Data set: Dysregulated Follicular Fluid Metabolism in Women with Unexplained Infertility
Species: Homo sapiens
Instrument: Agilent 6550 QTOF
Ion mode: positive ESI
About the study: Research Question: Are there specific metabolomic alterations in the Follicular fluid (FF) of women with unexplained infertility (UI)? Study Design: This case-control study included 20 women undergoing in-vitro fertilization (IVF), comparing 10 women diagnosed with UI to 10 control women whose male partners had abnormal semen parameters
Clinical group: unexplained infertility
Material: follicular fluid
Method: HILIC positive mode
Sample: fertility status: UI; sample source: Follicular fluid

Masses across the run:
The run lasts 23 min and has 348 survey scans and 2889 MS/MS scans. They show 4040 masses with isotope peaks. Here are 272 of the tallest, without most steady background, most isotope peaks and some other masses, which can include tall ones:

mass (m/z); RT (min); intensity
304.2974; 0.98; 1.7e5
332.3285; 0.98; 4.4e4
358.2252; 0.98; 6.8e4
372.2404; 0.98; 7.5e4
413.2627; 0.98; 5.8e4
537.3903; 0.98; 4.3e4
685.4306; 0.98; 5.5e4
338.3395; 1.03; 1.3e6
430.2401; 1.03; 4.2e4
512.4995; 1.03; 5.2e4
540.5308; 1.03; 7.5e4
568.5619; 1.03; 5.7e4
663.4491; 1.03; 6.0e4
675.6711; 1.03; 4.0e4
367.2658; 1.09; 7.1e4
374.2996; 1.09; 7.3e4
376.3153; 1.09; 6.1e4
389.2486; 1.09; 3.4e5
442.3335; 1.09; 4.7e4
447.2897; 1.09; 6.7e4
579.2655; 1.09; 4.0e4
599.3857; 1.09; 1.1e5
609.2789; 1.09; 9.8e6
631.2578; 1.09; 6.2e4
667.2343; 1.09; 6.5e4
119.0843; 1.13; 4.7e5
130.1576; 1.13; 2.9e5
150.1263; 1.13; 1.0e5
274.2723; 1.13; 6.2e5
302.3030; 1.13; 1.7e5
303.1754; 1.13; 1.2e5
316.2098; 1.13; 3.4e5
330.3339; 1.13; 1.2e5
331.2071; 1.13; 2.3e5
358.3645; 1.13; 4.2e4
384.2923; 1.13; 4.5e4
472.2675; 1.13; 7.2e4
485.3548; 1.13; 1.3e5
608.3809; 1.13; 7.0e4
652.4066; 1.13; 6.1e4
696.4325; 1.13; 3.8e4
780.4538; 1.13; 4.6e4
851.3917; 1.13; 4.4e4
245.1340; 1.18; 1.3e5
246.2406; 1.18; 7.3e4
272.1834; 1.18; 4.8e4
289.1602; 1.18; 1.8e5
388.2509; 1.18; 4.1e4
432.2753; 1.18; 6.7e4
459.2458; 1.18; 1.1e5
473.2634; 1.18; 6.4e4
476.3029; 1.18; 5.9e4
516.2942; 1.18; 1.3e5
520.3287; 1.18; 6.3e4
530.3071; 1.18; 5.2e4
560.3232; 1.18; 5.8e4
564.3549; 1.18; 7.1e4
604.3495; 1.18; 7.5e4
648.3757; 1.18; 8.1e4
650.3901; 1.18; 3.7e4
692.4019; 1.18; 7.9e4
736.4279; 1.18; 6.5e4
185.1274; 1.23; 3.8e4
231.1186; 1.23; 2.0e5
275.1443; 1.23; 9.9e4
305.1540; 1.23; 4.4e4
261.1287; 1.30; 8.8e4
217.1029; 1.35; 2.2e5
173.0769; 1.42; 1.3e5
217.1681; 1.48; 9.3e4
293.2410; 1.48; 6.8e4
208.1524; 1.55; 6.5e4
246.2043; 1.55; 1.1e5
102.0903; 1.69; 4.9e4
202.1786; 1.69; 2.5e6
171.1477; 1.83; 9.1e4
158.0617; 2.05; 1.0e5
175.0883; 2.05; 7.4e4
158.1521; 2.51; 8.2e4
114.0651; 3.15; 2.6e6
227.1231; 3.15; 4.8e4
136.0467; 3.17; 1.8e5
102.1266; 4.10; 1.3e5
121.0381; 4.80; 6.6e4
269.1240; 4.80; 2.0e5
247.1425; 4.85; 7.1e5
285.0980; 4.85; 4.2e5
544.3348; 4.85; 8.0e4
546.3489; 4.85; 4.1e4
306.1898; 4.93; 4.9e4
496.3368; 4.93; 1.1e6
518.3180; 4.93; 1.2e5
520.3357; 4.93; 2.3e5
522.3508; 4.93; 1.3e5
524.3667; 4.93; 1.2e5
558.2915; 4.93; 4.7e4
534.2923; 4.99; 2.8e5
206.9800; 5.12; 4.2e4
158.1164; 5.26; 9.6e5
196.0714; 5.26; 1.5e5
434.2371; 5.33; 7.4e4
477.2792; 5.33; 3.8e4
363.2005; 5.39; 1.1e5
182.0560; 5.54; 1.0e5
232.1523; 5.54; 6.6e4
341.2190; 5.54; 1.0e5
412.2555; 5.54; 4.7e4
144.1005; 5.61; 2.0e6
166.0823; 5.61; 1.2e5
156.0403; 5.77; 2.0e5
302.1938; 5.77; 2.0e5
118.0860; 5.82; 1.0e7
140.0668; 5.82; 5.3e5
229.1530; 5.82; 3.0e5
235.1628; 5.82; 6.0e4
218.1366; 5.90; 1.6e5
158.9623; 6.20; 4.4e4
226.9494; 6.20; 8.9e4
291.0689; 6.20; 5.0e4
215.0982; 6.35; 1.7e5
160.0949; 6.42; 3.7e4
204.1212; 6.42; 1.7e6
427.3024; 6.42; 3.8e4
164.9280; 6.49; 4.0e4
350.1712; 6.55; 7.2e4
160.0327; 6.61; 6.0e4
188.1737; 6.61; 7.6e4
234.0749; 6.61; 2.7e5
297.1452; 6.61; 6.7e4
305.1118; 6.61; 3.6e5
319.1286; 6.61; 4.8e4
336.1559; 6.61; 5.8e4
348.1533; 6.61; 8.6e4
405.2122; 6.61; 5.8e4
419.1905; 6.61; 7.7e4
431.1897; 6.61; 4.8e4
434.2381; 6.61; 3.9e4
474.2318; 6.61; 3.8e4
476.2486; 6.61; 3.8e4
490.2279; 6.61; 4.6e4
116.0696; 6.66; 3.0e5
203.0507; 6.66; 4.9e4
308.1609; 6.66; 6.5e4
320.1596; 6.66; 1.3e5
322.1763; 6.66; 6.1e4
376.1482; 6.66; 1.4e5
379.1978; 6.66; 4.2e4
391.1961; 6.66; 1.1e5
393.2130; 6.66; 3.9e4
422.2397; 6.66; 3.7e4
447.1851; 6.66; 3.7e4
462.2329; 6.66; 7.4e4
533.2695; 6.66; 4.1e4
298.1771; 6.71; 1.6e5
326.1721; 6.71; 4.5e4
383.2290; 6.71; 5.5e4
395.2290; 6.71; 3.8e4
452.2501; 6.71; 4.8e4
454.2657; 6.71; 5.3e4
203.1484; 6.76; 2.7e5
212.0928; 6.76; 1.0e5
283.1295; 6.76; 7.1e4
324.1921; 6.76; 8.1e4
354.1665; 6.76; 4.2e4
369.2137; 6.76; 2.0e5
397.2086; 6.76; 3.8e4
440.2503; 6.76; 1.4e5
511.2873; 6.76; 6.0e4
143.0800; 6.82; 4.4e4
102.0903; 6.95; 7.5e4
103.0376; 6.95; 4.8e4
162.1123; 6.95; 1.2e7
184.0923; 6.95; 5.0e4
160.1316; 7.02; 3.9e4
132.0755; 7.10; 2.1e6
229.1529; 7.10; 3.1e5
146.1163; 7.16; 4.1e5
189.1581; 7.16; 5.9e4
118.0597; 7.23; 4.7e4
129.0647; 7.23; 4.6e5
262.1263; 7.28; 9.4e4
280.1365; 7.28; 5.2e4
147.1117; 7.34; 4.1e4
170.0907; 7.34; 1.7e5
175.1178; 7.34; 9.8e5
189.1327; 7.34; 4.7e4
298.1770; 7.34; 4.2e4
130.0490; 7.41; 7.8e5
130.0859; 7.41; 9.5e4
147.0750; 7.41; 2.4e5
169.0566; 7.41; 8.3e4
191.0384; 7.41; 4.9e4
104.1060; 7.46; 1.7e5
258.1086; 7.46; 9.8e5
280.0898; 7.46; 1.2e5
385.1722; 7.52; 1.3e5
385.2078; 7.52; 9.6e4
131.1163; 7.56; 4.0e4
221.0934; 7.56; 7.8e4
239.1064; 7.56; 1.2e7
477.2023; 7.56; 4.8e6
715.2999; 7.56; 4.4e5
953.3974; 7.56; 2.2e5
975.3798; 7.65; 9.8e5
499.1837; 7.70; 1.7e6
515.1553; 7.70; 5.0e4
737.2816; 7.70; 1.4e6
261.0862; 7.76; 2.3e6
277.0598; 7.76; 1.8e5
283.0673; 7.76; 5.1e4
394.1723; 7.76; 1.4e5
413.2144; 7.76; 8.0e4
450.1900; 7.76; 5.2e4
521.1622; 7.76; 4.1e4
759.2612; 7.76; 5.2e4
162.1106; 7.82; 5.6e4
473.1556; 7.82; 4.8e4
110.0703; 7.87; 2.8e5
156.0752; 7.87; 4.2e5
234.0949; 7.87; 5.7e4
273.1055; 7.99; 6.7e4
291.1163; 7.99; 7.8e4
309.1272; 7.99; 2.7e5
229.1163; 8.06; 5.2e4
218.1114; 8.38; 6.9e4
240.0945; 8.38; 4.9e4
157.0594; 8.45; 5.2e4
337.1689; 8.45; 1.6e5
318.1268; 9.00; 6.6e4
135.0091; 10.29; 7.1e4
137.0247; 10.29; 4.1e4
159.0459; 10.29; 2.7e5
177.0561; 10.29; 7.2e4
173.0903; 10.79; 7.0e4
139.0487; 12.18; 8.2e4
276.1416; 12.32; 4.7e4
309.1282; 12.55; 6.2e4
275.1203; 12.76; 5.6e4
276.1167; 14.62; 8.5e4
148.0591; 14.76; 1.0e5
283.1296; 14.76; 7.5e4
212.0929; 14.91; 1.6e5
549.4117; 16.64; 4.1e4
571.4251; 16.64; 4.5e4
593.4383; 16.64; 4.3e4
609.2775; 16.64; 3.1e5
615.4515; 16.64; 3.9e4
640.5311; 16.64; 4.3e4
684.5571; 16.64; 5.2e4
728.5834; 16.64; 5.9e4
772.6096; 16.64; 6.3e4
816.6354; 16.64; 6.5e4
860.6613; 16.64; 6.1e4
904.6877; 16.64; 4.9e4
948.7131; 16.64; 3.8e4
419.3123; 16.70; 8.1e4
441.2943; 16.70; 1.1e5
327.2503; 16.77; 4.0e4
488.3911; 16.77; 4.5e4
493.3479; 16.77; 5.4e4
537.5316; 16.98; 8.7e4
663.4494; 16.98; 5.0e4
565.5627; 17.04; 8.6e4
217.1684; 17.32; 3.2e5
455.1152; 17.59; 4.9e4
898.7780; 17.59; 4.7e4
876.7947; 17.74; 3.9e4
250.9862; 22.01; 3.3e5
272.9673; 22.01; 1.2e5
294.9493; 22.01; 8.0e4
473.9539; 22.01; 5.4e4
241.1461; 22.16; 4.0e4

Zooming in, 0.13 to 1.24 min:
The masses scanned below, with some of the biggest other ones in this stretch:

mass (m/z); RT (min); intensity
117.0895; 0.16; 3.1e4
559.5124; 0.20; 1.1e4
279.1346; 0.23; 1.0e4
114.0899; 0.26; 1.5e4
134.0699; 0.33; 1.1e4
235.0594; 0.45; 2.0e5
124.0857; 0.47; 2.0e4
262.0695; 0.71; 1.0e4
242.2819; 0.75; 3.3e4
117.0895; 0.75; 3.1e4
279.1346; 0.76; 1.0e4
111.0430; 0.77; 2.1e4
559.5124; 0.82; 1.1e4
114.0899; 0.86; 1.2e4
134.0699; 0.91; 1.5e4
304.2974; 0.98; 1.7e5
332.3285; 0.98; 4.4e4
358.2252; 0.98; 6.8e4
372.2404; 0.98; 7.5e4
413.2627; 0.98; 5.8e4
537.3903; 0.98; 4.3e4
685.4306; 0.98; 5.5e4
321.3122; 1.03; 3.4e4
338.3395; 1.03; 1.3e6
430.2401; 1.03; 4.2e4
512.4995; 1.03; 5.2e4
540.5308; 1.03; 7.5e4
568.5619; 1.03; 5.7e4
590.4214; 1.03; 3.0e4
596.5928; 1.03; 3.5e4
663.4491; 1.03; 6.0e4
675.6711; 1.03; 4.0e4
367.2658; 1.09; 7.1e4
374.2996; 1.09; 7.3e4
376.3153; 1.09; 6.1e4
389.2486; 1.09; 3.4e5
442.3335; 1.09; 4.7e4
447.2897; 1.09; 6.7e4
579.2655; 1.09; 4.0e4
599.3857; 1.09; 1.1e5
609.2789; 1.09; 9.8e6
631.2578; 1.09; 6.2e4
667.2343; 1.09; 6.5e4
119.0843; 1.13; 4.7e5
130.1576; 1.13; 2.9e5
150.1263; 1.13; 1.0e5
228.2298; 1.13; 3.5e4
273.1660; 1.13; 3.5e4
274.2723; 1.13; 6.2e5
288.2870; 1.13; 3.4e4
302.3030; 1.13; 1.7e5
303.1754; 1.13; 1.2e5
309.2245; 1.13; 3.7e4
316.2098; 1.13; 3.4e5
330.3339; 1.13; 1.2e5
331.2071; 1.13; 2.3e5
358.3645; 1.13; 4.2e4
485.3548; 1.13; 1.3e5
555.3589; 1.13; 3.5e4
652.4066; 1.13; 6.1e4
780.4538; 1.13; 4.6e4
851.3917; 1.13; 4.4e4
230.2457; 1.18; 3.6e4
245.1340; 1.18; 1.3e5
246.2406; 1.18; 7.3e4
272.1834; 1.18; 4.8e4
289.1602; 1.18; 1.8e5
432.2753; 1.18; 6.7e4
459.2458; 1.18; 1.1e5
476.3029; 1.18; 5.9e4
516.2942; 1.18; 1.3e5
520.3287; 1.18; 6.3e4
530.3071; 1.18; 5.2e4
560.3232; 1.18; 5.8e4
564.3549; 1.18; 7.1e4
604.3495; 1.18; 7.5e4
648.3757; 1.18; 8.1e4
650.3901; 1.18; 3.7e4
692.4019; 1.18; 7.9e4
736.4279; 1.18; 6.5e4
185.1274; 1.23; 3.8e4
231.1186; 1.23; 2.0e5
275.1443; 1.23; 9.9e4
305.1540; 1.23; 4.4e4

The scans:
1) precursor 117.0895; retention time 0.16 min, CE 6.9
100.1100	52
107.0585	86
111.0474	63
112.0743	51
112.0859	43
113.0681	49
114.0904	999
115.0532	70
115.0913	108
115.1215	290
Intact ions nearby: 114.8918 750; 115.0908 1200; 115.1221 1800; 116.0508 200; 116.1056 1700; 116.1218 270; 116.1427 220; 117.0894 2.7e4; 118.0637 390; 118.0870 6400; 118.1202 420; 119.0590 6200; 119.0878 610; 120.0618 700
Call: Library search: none. No confident formula.

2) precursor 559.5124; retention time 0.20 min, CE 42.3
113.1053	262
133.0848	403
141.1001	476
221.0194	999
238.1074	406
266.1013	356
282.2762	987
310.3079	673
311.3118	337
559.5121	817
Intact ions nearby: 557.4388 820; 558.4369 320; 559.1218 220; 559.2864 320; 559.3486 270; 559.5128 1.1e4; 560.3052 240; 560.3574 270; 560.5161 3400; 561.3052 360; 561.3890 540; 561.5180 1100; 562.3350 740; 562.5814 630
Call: Composition C34H68N2NaO2+; not identified further. This ion alone may not settle the call.

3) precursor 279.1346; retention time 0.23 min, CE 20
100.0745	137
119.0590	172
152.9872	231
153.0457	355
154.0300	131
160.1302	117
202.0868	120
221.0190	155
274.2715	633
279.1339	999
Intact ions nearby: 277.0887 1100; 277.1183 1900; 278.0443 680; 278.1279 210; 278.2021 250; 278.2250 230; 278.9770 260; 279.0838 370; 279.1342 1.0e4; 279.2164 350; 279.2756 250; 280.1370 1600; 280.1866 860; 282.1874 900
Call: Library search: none. No confident formula. Small ions: 119.0590 C7H7N2+.

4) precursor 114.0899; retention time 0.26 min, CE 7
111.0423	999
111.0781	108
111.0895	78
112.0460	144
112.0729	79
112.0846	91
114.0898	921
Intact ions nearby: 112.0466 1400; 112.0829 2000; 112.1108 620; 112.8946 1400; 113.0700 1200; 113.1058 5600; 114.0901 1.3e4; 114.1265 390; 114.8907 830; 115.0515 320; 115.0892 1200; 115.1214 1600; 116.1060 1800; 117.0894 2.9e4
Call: Best ion formula, uncertain: C6H12NO+. May be an in-source fragment.

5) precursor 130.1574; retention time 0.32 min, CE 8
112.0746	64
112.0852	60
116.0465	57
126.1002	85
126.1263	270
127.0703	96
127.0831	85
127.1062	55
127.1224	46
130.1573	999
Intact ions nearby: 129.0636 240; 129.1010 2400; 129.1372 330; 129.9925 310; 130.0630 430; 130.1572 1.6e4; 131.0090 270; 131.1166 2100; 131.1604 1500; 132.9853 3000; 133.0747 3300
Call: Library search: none. No confident formula.

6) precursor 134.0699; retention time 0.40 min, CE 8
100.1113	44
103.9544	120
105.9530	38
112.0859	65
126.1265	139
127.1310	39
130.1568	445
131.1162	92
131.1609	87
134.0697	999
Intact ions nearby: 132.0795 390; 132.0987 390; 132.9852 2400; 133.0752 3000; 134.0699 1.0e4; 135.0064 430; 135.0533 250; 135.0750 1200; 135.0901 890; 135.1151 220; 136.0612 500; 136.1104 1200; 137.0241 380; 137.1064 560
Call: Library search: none. No confident formula.

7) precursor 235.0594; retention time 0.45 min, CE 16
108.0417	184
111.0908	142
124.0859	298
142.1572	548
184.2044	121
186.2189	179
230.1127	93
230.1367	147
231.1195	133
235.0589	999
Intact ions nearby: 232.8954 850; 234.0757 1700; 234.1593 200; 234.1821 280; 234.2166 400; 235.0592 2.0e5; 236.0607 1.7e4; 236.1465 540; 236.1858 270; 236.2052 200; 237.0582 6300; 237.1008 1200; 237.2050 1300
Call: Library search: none. No confident formula.

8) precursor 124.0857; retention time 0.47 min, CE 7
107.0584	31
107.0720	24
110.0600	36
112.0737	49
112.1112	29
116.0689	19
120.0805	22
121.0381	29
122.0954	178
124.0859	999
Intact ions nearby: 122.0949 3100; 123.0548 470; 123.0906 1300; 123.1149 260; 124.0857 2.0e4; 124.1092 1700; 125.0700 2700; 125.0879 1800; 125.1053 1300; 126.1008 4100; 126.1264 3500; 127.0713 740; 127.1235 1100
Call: Best ion formula, uncertain: C6H10N3+. This ion alone may not settle the call.

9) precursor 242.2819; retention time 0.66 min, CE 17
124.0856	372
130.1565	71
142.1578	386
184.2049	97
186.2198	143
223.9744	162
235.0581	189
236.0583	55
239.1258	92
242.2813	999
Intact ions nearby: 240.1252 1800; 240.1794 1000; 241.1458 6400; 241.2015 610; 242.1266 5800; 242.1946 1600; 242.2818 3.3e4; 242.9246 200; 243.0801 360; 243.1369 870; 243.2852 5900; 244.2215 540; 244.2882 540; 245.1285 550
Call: Best ion formula, uncertain: C16H36N+.

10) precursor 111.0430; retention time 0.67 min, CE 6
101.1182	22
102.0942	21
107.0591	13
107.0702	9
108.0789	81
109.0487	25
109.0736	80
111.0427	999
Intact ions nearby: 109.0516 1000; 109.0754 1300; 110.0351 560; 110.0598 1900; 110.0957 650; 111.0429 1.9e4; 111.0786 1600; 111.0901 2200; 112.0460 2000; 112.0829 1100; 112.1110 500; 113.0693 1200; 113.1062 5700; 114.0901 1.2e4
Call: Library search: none. No confident formula.

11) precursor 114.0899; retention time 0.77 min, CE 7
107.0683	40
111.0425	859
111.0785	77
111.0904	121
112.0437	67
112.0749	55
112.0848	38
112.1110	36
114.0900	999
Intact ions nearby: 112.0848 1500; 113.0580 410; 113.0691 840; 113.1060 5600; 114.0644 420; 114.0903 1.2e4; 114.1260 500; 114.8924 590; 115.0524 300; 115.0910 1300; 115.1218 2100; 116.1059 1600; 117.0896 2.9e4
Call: Best ion formula, uncertain: C6H12NO+. May be an in-source fragment.

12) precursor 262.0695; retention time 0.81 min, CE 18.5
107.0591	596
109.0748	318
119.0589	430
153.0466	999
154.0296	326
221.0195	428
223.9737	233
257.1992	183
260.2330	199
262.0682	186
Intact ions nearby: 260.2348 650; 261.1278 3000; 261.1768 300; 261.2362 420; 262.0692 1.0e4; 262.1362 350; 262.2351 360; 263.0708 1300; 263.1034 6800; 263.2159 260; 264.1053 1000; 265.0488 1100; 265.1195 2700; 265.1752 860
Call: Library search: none. No confident formula. Small ions: 119.0589 C7H7N2+, 109.0748 C6H9N2+, 107.0591 C6H7N2+.

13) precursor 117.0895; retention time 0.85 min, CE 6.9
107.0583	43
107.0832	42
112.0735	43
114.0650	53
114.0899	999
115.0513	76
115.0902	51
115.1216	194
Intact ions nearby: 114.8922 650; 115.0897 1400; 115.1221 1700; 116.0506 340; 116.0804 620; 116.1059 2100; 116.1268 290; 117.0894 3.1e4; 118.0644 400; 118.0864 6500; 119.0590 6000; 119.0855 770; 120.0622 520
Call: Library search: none. No confident formula.

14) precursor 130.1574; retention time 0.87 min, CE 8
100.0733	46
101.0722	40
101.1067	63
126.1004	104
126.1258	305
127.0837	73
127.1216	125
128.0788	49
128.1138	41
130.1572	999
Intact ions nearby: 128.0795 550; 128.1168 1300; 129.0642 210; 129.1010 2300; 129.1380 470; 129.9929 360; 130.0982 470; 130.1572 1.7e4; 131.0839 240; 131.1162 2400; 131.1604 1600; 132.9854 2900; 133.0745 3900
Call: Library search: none. No confident formula.

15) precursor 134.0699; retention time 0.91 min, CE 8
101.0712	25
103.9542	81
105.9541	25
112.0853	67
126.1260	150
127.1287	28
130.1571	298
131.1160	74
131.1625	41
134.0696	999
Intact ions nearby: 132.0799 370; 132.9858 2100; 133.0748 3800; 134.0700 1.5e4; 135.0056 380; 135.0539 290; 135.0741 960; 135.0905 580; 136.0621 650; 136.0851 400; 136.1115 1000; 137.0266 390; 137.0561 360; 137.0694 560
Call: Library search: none. No confident formula.

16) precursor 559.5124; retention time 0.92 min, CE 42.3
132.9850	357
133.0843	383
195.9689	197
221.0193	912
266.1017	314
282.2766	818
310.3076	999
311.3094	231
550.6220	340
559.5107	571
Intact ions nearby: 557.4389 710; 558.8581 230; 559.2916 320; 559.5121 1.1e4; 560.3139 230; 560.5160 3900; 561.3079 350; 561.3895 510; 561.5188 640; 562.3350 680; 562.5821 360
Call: Composition C34H68N2NaO2+; not identified further. This ion alone may not settle the call.

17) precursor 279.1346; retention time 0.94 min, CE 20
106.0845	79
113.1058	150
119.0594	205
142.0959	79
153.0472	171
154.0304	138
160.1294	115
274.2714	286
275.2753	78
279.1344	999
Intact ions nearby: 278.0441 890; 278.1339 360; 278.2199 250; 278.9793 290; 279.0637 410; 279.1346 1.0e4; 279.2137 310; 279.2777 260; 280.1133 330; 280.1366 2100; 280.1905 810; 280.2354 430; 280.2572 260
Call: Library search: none. No confident formula. Small ions: 119.0594 C7H7N2+, 113.1058 C6H13N2+, 106.0845 C4H12NO2+.

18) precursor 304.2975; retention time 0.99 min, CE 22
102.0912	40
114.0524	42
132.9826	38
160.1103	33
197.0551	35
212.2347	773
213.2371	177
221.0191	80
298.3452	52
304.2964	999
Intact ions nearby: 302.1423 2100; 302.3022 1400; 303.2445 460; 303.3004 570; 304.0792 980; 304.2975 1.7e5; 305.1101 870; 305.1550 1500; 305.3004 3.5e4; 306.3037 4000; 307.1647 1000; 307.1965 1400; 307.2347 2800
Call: [M]+ of C21H38N; a weak lead is Benzododecinium, CCCCCCCCCCCC[N+](C)(C)Cc1ccccc1 or something close to it.
Fragment ions:
212.2347 = C14H30N+ (C7H8 lost)
304.2964 = precursor

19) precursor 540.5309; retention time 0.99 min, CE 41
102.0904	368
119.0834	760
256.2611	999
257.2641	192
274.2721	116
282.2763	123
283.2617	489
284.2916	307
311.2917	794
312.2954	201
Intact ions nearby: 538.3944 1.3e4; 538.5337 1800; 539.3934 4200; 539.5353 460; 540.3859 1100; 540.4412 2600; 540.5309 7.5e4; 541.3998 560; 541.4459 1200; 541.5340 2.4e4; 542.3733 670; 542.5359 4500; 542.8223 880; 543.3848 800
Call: Best ion formula, uncertain: C34H70NO3+.
Fragment ions:
102.0904 = C5H12NO+
256.2611 = C16H34NO+
274.2721 = C16H36NO2+
282.2763 = C18H36NO+
283.2617 = C18H35O2+
284.2916 = C18H38NO+
311.2917 = C20H39O2+

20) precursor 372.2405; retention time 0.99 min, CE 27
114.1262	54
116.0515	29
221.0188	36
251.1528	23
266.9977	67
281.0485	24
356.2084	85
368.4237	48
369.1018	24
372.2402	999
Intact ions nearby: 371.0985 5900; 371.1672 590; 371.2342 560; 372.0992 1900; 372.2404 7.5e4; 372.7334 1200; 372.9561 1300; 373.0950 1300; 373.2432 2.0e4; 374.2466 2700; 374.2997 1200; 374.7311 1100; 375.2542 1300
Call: Composition C25H30N3+; not identified further. This scan alone may not settle the call.

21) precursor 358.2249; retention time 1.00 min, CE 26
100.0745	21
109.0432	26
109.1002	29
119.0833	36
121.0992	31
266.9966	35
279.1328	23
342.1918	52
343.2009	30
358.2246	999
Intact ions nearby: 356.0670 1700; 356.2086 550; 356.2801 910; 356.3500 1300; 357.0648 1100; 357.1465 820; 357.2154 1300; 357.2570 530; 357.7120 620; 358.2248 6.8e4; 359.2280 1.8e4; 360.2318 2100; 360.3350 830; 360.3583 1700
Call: Tentatively CNc1ccc(C(=C2C=CC(=[N+](C)C)C=C2)c2ccc(N(C)C)cc2)cc1 (C24H28N3, [M]+).

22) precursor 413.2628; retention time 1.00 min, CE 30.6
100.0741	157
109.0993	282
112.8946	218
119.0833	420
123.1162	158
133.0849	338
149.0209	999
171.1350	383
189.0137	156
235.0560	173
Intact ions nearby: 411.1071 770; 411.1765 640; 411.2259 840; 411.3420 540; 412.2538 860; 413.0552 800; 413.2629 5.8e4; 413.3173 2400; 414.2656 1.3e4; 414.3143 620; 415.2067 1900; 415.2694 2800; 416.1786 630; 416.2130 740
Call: Best ion formula, uncertain: C24H38NaO4+. This spectrum alone may not be enough to confirm it.

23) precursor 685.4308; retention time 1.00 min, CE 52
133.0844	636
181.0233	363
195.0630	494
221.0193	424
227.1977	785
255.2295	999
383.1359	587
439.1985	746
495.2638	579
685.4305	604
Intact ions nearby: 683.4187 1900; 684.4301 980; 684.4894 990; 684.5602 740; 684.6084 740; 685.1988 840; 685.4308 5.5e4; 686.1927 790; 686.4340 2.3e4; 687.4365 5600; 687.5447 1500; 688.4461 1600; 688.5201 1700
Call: Composition C42H63NaO4P+; not identified further. This ion alone may not settle the call.

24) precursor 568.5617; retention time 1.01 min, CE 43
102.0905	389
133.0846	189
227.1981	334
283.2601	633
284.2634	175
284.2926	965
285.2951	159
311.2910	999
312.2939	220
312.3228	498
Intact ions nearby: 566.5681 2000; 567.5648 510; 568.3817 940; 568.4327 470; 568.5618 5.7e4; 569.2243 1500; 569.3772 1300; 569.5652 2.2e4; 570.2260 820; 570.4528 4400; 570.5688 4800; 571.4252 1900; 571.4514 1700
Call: Best ion formula, uncertain: C36H74NO3+. This scan alone may not settle the call.
Fragment ions:
102.0905 = C5H12NO+
227.1981 = C14H27O2+
283.2601 = C18H35O2+
284.2926 = C18H38NO+
311.2910 = C20H39O2+
312.3228 = C20H42NO+

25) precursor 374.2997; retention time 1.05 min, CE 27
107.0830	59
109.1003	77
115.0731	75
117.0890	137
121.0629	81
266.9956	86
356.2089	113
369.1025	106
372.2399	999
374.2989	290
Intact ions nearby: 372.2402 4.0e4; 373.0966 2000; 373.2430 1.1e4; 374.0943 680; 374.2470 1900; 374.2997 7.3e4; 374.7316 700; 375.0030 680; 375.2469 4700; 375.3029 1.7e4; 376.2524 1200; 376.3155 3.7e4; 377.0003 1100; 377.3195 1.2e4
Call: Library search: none. No confident formula. Small ions: 109.1003 C8H13+.

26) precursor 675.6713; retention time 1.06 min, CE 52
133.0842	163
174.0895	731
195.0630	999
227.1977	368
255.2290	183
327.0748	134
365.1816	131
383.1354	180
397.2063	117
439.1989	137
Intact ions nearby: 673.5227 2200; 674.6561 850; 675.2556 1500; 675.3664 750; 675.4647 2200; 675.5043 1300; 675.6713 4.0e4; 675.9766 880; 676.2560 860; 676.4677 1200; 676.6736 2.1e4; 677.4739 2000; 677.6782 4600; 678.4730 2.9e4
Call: Best ion formula, uncertain: C44H87N2O2+. This ion alone may not settle the call. Some main peaks are unassigned, so the spectrum may be mixed.

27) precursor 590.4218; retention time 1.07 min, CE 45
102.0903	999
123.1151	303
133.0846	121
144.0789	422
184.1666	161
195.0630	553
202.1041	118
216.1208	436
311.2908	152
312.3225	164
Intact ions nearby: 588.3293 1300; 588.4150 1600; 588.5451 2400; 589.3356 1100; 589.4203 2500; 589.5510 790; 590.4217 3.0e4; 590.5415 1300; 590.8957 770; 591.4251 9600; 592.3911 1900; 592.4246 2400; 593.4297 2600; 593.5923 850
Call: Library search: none. No confident formula. Small ions: 144.0789 C10H10N+, 123.1151 C9H15+.

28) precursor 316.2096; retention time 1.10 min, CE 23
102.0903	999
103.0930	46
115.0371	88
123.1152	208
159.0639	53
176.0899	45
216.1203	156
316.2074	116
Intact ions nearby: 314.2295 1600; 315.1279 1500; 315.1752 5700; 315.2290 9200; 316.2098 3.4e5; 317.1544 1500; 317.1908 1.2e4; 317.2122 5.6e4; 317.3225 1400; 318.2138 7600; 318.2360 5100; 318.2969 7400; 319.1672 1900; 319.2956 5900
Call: Likely formula C16H29NO5 ([M+H]+, ion C16H30NO5+).
Ranked candidates for C16H29NO5 [M+H]+:
0.06 COC(=O)CCC(=O)OCCN1C(C)(C)CC(O)CC1(C)C
0.03 CC1(C)CC(OC(=O)CCCC(=O)O)CC(C)(C)N1CCO (in silico)
0.03 COC(=O)CCC(=O)OC1CC(C)(C)N(CCO)C(C)(C)C1 (in silico)
0.88 other
Fragment ions:
102.0903 = C5H12NO+
115.0371 = C5H7O3+
123.1152 = C9H15+
159.0639 = C7H11O4+
176.0899 = C7H14NO4+
216.1203 = C10H18NO4+
316.2074 = precursor

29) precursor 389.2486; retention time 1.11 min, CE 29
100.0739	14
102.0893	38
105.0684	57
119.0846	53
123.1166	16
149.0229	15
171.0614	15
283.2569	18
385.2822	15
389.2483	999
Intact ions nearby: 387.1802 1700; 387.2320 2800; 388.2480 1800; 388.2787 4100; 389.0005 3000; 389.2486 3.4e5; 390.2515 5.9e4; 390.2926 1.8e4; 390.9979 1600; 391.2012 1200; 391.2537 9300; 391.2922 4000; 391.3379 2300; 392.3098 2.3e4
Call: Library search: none. No confident formula. Small ions: 123.1166 C9H15+, 119.0846 C9H11+, 105.0684 C8H9+.

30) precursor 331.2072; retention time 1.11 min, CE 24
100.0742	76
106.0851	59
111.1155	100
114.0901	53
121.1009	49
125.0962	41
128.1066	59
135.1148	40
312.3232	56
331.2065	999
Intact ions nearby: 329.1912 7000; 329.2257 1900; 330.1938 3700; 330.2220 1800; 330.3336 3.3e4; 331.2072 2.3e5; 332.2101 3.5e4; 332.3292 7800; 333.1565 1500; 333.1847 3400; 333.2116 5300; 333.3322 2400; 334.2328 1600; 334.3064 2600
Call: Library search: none. No confident formula. Small ions: 135.1148 C10H15+, 128.1066 C7H14NO+, 121.1009 C9H13+, 111.1155 C8H15+, 106.0851 C4H12NO2+.

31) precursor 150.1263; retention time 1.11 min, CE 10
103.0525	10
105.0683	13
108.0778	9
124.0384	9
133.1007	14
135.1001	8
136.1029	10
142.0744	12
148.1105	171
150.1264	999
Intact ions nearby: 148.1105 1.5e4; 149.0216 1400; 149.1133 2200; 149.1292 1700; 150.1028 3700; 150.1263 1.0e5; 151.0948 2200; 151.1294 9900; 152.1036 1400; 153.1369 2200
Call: Composition C10H16N+; not identified further. This scan alone may not settle the call.

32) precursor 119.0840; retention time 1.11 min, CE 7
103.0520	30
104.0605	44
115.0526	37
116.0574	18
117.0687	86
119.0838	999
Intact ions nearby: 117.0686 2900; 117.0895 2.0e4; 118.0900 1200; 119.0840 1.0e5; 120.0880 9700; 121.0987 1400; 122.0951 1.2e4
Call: Composition C9H11+; not identified further. This scan alone may not settle the call.

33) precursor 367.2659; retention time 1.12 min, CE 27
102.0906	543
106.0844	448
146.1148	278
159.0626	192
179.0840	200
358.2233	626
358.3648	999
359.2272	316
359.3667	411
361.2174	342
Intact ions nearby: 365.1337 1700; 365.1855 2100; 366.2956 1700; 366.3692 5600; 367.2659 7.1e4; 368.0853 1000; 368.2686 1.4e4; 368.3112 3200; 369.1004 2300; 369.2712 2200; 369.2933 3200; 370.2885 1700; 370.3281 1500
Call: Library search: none. No confident formula.

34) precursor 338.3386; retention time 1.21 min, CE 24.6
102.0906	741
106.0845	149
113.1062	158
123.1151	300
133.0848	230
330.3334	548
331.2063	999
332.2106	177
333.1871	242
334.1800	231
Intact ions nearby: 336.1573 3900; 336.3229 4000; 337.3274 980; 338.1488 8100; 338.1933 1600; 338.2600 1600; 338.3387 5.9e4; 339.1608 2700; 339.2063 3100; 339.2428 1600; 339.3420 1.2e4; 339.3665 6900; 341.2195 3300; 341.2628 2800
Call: Composition C22H44NO+; not identified further. This scan alone may not settle the call. Some main peaks are unassigned, so the spectrum may be mixed.

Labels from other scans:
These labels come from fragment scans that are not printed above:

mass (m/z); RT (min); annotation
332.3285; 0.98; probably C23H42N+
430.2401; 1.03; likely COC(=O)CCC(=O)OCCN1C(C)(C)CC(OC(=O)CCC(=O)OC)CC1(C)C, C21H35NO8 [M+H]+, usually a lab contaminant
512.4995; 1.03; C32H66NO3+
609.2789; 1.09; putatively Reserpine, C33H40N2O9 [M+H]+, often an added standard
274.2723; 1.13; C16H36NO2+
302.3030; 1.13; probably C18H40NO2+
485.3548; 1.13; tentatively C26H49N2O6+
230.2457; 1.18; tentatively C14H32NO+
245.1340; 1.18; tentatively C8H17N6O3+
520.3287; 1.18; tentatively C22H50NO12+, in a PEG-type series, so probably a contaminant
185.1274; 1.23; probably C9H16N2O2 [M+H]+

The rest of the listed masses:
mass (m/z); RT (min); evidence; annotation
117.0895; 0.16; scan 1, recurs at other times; unknown (perhaps background, or a peak's tail)
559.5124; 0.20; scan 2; probably C34H68N2NaO2+
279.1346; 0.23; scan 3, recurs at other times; unknown (perhaps background, or a peak's tail)
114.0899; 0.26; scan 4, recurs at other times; tentatively C6H12NO+ (perhaps background, or a peak's tail)
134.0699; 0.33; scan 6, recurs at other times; unknown (perhaps background, or a peak's tail)
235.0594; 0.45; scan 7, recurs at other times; unknown (perhaps background, or a peak's tail)
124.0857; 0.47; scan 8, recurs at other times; tentatively C6H10N3+ (perhaps background, or a peak's tail)
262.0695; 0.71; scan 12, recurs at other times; unknown (perhaps background, or a peak's tail)
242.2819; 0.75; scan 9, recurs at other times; tentatively C16H36N+ (perhaps background, or a peak's tail)
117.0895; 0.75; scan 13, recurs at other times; unknown (perhaps background, or a peak's tail)
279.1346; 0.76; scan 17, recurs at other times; unknown (perhaps background, or a peak's tail)
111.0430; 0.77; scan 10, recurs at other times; unknown (perhaps background, or a peak's tail)
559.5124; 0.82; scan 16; probably C34H68N2NaO2+
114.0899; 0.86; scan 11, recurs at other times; tentatively C6H12NO+ (perhaps background, or a peak's tail)
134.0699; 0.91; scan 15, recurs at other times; unknown (perhaps background, or a peak's tail)
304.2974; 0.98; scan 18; tentatively Benzododecinium or an isomer, C21H38N [M]+, usually a lab contaminant
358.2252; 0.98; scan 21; tentatively CNc1ccc(C(=C2C=CC(=[N+](C)C)C=C2)c2ccc(N(C)C)cc2)cc1, C24H28N3 [M]+, usually a lab contaminant
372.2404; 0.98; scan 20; probably C25H30N3+
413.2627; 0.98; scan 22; tentatively C24H38NaO4+
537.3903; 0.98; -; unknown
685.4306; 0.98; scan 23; probably C42H63NaO4P+
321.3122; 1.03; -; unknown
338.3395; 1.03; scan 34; probably C22H44NO+ (the spectrum may be mixed)
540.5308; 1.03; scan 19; tentatively C34H70NO3+
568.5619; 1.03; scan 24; tentatively C36H74NO3+
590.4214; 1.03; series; probably an ethoxylated polymer, in a series 44.026 Da apart in neutral mass
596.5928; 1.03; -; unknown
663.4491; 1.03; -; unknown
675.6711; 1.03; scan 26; tentatively C44H87N2O2+ (the spectrum may be mixed)
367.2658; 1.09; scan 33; unknown
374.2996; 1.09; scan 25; unknown
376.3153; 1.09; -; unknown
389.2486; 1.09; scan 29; unknown
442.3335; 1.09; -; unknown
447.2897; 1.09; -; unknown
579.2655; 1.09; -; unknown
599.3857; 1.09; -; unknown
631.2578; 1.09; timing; probably [M+Na]+ of the molecule that gives 609.2789 (putatively Reserpine), often an added standard
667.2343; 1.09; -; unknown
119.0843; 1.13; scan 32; probably C9H11+
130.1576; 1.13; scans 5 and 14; unknown
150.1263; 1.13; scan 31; probably C10H16N+
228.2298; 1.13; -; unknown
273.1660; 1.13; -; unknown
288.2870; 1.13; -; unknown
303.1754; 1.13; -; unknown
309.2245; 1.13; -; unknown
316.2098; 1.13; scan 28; probably C16H29NO5 [M+H]+
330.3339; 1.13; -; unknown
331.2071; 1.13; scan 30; unknown
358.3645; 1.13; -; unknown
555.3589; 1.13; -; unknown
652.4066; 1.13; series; probably an ethoxylated polymer, in a series 44.026 Da apart in neutral mass
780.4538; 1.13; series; probably an ethoxylated polymer, in a series 44.026 Da apart in neutral mass
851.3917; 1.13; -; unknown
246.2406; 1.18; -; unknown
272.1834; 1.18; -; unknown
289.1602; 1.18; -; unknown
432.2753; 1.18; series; probably an ethoxylated polymer, in a series 44.026 Da apart in neutral mass
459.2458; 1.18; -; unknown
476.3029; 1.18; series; probably an ethoxylated polymer, in a series 44.026 Da apart in neutral mass
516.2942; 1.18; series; probably an ethoxylated polymer, in a series 44.026 Da apart in neutral mass
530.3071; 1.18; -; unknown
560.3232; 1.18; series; probably an ethoxylated polymer, in a series 44.026 Da apart in neutral mass
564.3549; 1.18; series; probably an ethoxylated polymer, in a series 44.026 Da apart in neutral mass
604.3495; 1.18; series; probably an ethoxylated polymer, in a series 44.026 Da apart in neutral mass
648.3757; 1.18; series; probably an ethoxylated polymer, in a series 44.026 Da apart in neutral mass
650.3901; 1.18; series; probably an ethoxylated polymer, in a series 44.026 Da apart in neutral mass
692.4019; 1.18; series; probably an ethoxylated polymer, in a series 44.026 Da apart in neutral mass
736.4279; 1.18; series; probably an ethoxylated polymer, in a series 44.026 Da apart in neutral mass
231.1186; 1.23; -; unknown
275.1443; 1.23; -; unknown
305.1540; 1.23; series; probably an ethoxylated polymer, in a series 44.026 Da apart in neutral mass

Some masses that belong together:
- At 1.09 min, 2 masses probably come from one molecule, putatively Reserpine (C33H40N2O9), often an added standard: 609.2789 [M+H]+ and 631.2578 [M+Na]+.